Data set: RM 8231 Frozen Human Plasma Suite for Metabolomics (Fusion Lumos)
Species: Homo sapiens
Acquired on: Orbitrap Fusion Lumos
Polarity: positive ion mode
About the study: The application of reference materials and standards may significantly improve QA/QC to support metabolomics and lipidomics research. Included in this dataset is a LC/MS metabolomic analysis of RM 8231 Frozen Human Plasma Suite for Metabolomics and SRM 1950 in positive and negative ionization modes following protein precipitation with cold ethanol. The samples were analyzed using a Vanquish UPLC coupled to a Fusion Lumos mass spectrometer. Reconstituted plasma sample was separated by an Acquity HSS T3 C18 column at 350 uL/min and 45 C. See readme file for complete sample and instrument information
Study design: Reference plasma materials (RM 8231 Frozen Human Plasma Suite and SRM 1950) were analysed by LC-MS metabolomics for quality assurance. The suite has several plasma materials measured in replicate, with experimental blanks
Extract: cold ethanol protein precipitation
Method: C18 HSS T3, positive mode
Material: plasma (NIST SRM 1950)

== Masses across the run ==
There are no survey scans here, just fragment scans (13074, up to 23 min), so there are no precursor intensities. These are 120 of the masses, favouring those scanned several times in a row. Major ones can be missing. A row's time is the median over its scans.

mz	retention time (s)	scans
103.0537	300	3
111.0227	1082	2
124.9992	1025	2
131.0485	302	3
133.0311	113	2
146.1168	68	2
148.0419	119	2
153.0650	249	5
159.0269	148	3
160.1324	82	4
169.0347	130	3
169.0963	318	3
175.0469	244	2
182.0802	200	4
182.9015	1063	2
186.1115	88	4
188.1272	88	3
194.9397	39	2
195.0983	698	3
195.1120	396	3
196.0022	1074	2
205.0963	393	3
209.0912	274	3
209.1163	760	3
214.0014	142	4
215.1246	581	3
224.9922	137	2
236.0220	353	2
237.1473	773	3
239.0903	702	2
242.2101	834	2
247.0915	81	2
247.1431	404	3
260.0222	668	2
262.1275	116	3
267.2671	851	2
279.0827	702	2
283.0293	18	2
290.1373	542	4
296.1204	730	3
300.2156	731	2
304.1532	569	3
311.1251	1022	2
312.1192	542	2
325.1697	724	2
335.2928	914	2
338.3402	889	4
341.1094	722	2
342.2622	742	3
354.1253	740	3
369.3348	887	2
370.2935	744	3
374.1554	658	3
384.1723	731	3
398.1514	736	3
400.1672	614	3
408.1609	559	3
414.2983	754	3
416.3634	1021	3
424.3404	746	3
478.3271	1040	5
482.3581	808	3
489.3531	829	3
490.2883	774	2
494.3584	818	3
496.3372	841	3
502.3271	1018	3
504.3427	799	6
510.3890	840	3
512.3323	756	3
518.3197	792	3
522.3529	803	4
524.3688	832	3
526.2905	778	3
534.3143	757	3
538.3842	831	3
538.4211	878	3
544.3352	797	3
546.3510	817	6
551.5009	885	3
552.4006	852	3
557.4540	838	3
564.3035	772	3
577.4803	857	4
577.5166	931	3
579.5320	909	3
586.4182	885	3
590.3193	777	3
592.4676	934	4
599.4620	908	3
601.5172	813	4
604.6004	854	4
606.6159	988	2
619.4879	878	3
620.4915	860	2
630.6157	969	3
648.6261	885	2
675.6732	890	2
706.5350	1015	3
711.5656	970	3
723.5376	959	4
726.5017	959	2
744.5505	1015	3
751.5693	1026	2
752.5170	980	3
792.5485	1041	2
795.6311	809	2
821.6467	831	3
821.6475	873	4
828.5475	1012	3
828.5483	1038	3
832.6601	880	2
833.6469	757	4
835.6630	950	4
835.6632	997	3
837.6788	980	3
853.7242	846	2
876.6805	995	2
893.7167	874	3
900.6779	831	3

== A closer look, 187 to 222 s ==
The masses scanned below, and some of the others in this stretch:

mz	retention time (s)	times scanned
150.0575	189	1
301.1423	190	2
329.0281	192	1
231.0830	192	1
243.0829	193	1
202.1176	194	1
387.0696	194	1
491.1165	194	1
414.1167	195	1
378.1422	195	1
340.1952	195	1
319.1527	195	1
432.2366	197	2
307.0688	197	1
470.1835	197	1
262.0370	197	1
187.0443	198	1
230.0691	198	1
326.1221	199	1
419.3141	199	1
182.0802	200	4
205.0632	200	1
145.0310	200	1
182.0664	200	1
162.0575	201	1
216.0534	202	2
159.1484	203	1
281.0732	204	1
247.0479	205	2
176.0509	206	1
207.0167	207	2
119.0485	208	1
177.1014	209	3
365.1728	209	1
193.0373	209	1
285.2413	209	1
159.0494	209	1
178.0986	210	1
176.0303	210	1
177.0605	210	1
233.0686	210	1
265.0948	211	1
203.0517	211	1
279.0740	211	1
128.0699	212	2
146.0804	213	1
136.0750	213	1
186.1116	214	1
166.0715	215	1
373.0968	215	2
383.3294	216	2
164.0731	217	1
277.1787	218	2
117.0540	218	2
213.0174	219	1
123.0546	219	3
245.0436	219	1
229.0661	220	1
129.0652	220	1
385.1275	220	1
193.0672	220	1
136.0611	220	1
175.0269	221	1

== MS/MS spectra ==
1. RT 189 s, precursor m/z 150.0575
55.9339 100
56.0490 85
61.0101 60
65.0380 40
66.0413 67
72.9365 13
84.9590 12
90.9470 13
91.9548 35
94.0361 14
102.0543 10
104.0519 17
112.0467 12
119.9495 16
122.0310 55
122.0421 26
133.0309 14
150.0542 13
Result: The ion is C5H12NO2S+. Much of the strong signal is not assigned to this ion.

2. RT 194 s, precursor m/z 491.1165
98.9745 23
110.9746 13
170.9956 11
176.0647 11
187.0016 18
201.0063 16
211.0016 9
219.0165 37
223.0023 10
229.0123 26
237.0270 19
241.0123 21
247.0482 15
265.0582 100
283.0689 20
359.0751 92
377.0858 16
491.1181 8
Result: Not annotated.

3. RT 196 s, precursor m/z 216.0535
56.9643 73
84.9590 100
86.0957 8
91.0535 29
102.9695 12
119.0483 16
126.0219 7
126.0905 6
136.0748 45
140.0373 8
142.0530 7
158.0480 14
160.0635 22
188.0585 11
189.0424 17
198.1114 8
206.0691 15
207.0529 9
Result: Probably not a sample metabolite as such: calcium adduct ion, CaC7H14NO4+.

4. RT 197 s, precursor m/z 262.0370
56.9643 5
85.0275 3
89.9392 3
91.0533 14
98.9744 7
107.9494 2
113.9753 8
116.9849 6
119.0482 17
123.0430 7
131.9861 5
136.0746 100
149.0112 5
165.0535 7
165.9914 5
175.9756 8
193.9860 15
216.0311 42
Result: [M+H]+ of C9H11NO6S, probably tyrosine O-sulfate, NC(Cc1ccc(OS(=O)(=O)O)cc1)C(=O)O.
Candidates for C9H11NO6S [M+H]+, with the chance of each:
- 74% tyrosine O-sulfate, NC(Cc1ccc(OS(=O)(=O)O)cc1)C(=O)O
- 26% other
Assigned peaks:
- 91.0533 C7H7+ benzyl/tropylium
- 98.9744 H3O4S+
- 119.0482 C8H7O+
- 123.0430 C7H7O2+
- 136.0746 C8H10NO+ tyrosine immonium
- 165.0535 C9H9O3+ (loss of H3NO3S)
- 216.0311 C8H10NO4S+ (loss of CH2O2)

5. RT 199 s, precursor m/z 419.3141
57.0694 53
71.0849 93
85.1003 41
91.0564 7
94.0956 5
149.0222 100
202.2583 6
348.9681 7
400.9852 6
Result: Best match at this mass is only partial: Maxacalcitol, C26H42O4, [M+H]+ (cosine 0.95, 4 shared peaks). Tentative formulas, best first: C26H43O4+, score 0.87. If right, neutral C26H42O4, [M+H]+. If C26H43O4+: assigned product ions: 149.0222 C8H5O3+, 85.1003 C6H13+, 71.0849 C5H11+, 57.0694 C4H9+.

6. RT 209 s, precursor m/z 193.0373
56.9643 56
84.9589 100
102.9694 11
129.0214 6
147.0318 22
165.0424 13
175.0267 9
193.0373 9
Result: Probably not a sample metabolite as such: calcium adduct ion, CaC5H13O5+.

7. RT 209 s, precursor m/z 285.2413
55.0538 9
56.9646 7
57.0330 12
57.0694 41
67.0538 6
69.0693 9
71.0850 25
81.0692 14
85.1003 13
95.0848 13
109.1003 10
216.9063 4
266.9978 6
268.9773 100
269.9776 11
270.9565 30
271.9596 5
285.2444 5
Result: The ion is C17H33O3+.

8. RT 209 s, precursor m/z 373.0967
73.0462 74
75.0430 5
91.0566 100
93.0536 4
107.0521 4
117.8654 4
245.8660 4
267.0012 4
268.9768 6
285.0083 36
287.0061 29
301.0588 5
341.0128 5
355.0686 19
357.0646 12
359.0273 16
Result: Likely siloxane background ion.

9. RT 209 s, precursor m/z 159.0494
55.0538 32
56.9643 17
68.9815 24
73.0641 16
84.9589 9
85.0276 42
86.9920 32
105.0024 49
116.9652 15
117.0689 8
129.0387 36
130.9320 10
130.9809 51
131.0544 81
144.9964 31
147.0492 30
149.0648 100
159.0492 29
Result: Losses from the precursor: CO to 131.0544, CH2O to 129.0387.

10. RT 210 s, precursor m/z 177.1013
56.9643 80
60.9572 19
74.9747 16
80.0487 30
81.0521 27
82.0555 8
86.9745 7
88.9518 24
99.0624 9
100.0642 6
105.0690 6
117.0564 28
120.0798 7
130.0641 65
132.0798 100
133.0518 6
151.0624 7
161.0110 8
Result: [M+H]+ of C10H12N2O, probably cotinine, CN1C(=O)CCC1c1cccnc1. Likely class: Pyridines and derivatives. This scan alone may not settle the call.
Candidates for C10H12N2O [M+H]+, with the chance of each:
- 77% cotinine, CN1C(=O)CCC1c1cccnc1
- 5% 1-methyl-5-pyridin-3-ylpyrrolidin-3-one, CN1CC(=O)CC1c1cccnc1
- 18% other
Assigned peaks:
- 80.0487 C5H6N+ (loss of C5H7NO)
- 105.0690 C8H9+ (loss of C2H4N2O)
- 117.0564 C8H7N+•
- 120.0798 C8H10N+ (loss of C2H3NO)
- 130.0641 C9H8N+ (loss of CH5NO)
- 132.0798 C9H10N+ (loss of CH3NO)

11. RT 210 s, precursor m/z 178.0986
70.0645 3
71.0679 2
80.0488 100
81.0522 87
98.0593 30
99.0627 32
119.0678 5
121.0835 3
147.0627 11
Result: By mass alone: 98.0593 C5H8NO+, 80.0488 C5H6N+.

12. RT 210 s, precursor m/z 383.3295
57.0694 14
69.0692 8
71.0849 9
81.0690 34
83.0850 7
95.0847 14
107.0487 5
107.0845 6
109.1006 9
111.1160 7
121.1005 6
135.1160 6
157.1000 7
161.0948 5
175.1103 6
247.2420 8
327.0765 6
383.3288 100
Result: [M+H]+ of C27H42O; a weak lead is 3,5-cholestadien-7-one, CC(C)CCCC(C)C1CCC2C3C(=O)C=C4C=CCCC4(C)C3CCC12C or something close to it. Likely class: Steroids and steroid derivatives.
Candidates for C27H42O [M+H]+, with the chance of each:
- 41% 3,5-cholestadien-7-one, CC(C)CCCC(C)C1CCC2C3C(=O)C=C4C=CCCC4(C)C3CCC12C
- 20% CC(C)CCCC(C)C1CCC2C3=CC=C4CC(=O)CCC4(C)C3CCC21C
- 6% CC(C)CCCC(C)C1CCC2C3=CC(=O)C4CC=CCC4(C)C3CCC21C
- 33% other
Assigned peaks:
- 57.0694 C4H9+
- 69.0692 C5H9+
- 71.0849 C5H11+
- 81.0690 C6H9+
- 83.0850 C6H11+
- 95.0847 C7H11+
- 107.0487 C7H7O+
- 107.0845 C8H11+
- 109.1006 C8H13+
- 111.1160 C8H15+
- 121.1005 C9H13+
- 135.1160 C10H15+
- 157.1000 C12H13+
- 161.0948 C11H13O+
- 175.1103 C12H15O+
- 383.3288 precursor

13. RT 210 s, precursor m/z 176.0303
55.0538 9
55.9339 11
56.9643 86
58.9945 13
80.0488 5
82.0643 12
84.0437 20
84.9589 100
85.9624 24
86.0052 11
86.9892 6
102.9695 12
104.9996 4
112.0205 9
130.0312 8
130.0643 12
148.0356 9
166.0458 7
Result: By mass alone: 84.0437 C4H6NO+.

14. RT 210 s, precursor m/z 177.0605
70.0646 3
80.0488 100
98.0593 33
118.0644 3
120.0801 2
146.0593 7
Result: By mass alone: 98.0593 C5H8NO+.

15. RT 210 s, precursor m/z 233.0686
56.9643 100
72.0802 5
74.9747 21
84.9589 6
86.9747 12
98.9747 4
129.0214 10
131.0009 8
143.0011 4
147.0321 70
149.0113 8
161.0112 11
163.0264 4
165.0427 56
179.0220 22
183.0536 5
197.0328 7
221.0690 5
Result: Probably not a sample metabolite as such: calcium adduct ion, CaC8H17O5+.

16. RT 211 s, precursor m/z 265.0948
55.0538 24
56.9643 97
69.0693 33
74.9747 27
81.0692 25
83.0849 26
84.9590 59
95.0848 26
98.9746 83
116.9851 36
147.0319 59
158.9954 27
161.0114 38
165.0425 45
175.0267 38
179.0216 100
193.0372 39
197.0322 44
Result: Losses from the precursor: C5H8 to 197.0322. By mass alone: 95.0848 C7H11+, 83.0849 C6H11+, 81.0692 C6H9+, 69.0693 C5H9+, 55.0538 C4H7+.

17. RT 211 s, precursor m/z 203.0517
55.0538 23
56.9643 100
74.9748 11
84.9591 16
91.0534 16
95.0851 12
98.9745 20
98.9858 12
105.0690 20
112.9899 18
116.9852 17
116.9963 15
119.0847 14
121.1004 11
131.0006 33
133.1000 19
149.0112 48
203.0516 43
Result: Probably not a sample metabolite as such: calcium adduct ion, CaC6H15N2OS+.

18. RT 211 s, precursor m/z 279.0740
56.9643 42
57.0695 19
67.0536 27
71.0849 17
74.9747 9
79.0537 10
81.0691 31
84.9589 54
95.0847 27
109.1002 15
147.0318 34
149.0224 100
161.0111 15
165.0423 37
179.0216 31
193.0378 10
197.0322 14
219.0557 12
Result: Probably not a sample metabolite as such: calcium adduct ion, CaC9H19O7+.

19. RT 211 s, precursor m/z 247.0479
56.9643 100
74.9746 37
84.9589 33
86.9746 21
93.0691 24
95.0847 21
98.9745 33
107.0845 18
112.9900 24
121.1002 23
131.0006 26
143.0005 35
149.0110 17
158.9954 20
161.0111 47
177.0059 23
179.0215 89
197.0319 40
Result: Probably not a sample metabolite as such: calcium adduct ion, CaC8H15O6+.

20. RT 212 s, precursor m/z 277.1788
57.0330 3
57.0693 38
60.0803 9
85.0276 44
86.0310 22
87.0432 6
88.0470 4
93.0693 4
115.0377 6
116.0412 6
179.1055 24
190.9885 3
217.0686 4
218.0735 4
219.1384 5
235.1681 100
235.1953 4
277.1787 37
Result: Ion C17H25O3+, likely [M+H]+ of C17H24O3; structure open.
Candidates for C17H24O3 [M+H]+, with the chance of each:
- 27% (2,6-ditert-butyl-4-formylphenyl) acetate, CC(=O)Oc1c(C(C)(C)C)cc(C=O)cc1C(C)(C)C
- 5% (2,4-ditert-butyl-6-formylphenyl) acetate, CC(=O)Oc1c(C=O)cc(C(C)(C)C)cc1C(C)(C)C
- 3% (3,6-ditert-butyl-2-formylphenyl) acetate, CC(=O)Oc1c(C(C)(C)C)ccc(C(C)(C)C)c1C=O
- 3% CC(=O)OC=C1C=C(C(C)(C)C)C(=O)C(C(C)(C)C)=C1
- 62% other
Assigned peaks:
- 57.0693 C4H9+
- 85.0276 C4H5O2+
- 87.0432 C4H7O2+
- 93.0693 C7H9+
- 115.0377 C5H7O3+
- 179.1055 C11H15O2+ (loss of C6H10O)
- 235.1681 C15H23O2+ (loss of C2H2O)
- 277.1787 precursor

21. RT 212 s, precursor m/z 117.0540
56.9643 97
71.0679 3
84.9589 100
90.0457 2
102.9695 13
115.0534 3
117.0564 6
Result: Best ion formula, uncertain: C5H9O3+. This spectrum alone may not be enough to confirm it. Much of the strong signal is not assigned to this ion.

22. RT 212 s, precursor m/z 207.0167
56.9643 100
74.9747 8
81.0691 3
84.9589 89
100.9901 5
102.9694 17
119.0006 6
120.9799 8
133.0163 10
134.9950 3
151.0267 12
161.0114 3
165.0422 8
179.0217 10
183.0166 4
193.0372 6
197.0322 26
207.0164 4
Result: Probably not a sample metabolite as such: calcium adduct ion, CaC5H11O6+.

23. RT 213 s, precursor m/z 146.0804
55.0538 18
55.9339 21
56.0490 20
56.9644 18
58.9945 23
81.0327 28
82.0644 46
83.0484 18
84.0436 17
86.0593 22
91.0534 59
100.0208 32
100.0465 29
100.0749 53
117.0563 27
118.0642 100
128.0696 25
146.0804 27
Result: Best ion formula, uncertain: C6H12NO3+.

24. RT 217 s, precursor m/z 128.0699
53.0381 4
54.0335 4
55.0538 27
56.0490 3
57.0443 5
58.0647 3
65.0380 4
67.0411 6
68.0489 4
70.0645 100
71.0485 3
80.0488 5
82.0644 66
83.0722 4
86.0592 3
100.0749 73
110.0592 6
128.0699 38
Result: The ion is C6H10NO2+. Possibly formed in the source.
Assigned peaks:
- 53.0381 C4H5+ (loss of C2H5NO2)
- 54.0335 C3H4N+ (loss of C3H6O2)
- 55.0538 C4H7+ (loss of C2H3NO2)
- 68.0489 C4H6N+ (loss of C2H4O2)
- 70.0645 C4H8N+ (loss of C2H2O2)
- 80.0488 C5H6N+ (loss of CH4O2)
- 82.0644 C5H8N+ (loss of CH2O2)
- 100.0749 C5H10NO+ (loss of CO)
- 110.0592 C6H8NO+ (loss of H2O)
- 128.0699 precursor

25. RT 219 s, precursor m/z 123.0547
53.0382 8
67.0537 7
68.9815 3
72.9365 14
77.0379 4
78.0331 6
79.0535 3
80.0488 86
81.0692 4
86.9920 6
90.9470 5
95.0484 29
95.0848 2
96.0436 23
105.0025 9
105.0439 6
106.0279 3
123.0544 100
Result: C6H6N2O, [M+H]+: Nicotinamide or an isomer (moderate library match). NC(=O)c1cccnc1 Alternative with the same formula: Isonicotinamide (NC(=O)c1ccncc1).
Assigned peaks:
- 53.0382 C4H5+ (loss of C2H2N2O)
- 78.0331 C5H4N+ (loss of CH3NO)
- 80.0488 C5H6N+ (loss of HNCO)
- 96.0436 C5H6NO+ (loss of HCN)
- 105.0439 C6H5N2+ (loss of H2O)
- 106.0279 C6H4NO+ (loss of NH3)
- 123.0544 precursor

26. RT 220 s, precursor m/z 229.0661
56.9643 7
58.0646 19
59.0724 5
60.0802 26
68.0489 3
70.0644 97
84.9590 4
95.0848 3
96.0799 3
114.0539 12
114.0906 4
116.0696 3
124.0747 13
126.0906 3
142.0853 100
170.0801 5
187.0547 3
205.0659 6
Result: Unknown.

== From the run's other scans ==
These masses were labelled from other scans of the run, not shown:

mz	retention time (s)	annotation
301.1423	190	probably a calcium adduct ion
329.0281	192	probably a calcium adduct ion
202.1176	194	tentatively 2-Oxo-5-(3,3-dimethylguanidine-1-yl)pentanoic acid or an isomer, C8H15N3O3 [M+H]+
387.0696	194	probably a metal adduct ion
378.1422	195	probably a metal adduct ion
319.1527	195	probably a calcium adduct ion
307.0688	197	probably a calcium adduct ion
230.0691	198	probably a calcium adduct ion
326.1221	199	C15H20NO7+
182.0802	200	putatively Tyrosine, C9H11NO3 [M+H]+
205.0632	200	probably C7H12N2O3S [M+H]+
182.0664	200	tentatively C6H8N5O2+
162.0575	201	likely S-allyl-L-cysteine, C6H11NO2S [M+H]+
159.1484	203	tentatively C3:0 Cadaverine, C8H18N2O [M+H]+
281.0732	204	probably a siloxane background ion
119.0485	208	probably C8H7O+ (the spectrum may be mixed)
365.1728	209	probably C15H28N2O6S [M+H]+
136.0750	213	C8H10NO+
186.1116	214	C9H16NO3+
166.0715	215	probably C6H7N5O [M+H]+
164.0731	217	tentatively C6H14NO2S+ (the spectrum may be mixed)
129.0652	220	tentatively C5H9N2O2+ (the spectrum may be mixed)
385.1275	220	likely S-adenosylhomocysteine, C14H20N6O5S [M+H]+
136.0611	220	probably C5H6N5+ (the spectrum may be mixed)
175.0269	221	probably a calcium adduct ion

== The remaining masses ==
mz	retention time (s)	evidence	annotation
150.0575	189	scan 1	probably C5H12NO2S+ (the spectrum may be mixed)
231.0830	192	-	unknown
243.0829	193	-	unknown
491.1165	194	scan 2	unknown
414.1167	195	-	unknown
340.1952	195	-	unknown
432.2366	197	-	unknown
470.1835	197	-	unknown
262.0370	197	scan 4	likely tyrosine O-sulfate, C9H11NO6S [M+H]+
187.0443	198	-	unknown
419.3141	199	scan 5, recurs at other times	unknown (perhaps background, or a peak's tail)
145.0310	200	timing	probably [M+H-NH3]+ of the molecule that gives 162.0575 (likely S-allyl-L-cysteine)
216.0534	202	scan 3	probably a calcium adduct ion
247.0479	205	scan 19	probably a calcium adduct ion
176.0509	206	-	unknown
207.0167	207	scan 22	probably a calcium adduct ion
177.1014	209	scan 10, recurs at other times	likely cotinine, C10H12N2O [M+H]+ (perhaps background, or a peak's tail)
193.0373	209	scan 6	probably a calcium adduct ion
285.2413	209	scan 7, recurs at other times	probably C17H33O3+ (perhaps background, or a peak's tail)
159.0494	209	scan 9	unknown
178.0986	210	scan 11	unknown
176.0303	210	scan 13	unknown
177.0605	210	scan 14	unknown
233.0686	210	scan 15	probably a calcium adduct ion
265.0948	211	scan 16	unknown
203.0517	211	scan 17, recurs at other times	probably a calcium adduct ion (perhaps background, or a peak's tail)
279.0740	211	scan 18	probably a calcium adduct ion
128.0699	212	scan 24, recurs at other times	C6H10NO2+ (perhaps background, or a peak's tail)
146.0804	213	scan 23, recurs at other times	tentatively C6H12NO3+ (perhaps background, or a peak's tail)
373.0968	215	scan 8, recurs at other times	probably a siloxane background ion (perhaps background, or a peak's tail)
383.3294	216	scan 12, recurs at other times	tentatively 3,5-cholestadien-7-one or an isomer, C27H42O [M+H]+ (perhaps background, or a peak's tail)
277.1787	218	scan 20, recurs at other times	probably C17H24O3 [M+H]+ (perhaps background, or a peak's tail)
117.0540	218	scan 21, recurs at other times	tentatively C5H9O3+ (the spectrum may be mixed) (perhaps background, or a peak's tail)
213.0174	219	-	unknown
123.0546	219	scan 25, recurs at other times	tentatively Nicotinamide or an isomer, C6H6N2O [M+H]+ (perhaps background, or a peak's tail)
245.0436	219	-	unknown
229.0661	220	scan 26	unknown
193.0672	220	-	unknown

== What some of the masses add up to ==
- At 201 s, 2 masses probably come from one molecule, likely S-allyl-L-cysteine (C6H11NO2S): 162.0575 [M+H]+ and 145.0310 [M+H-NH3]+.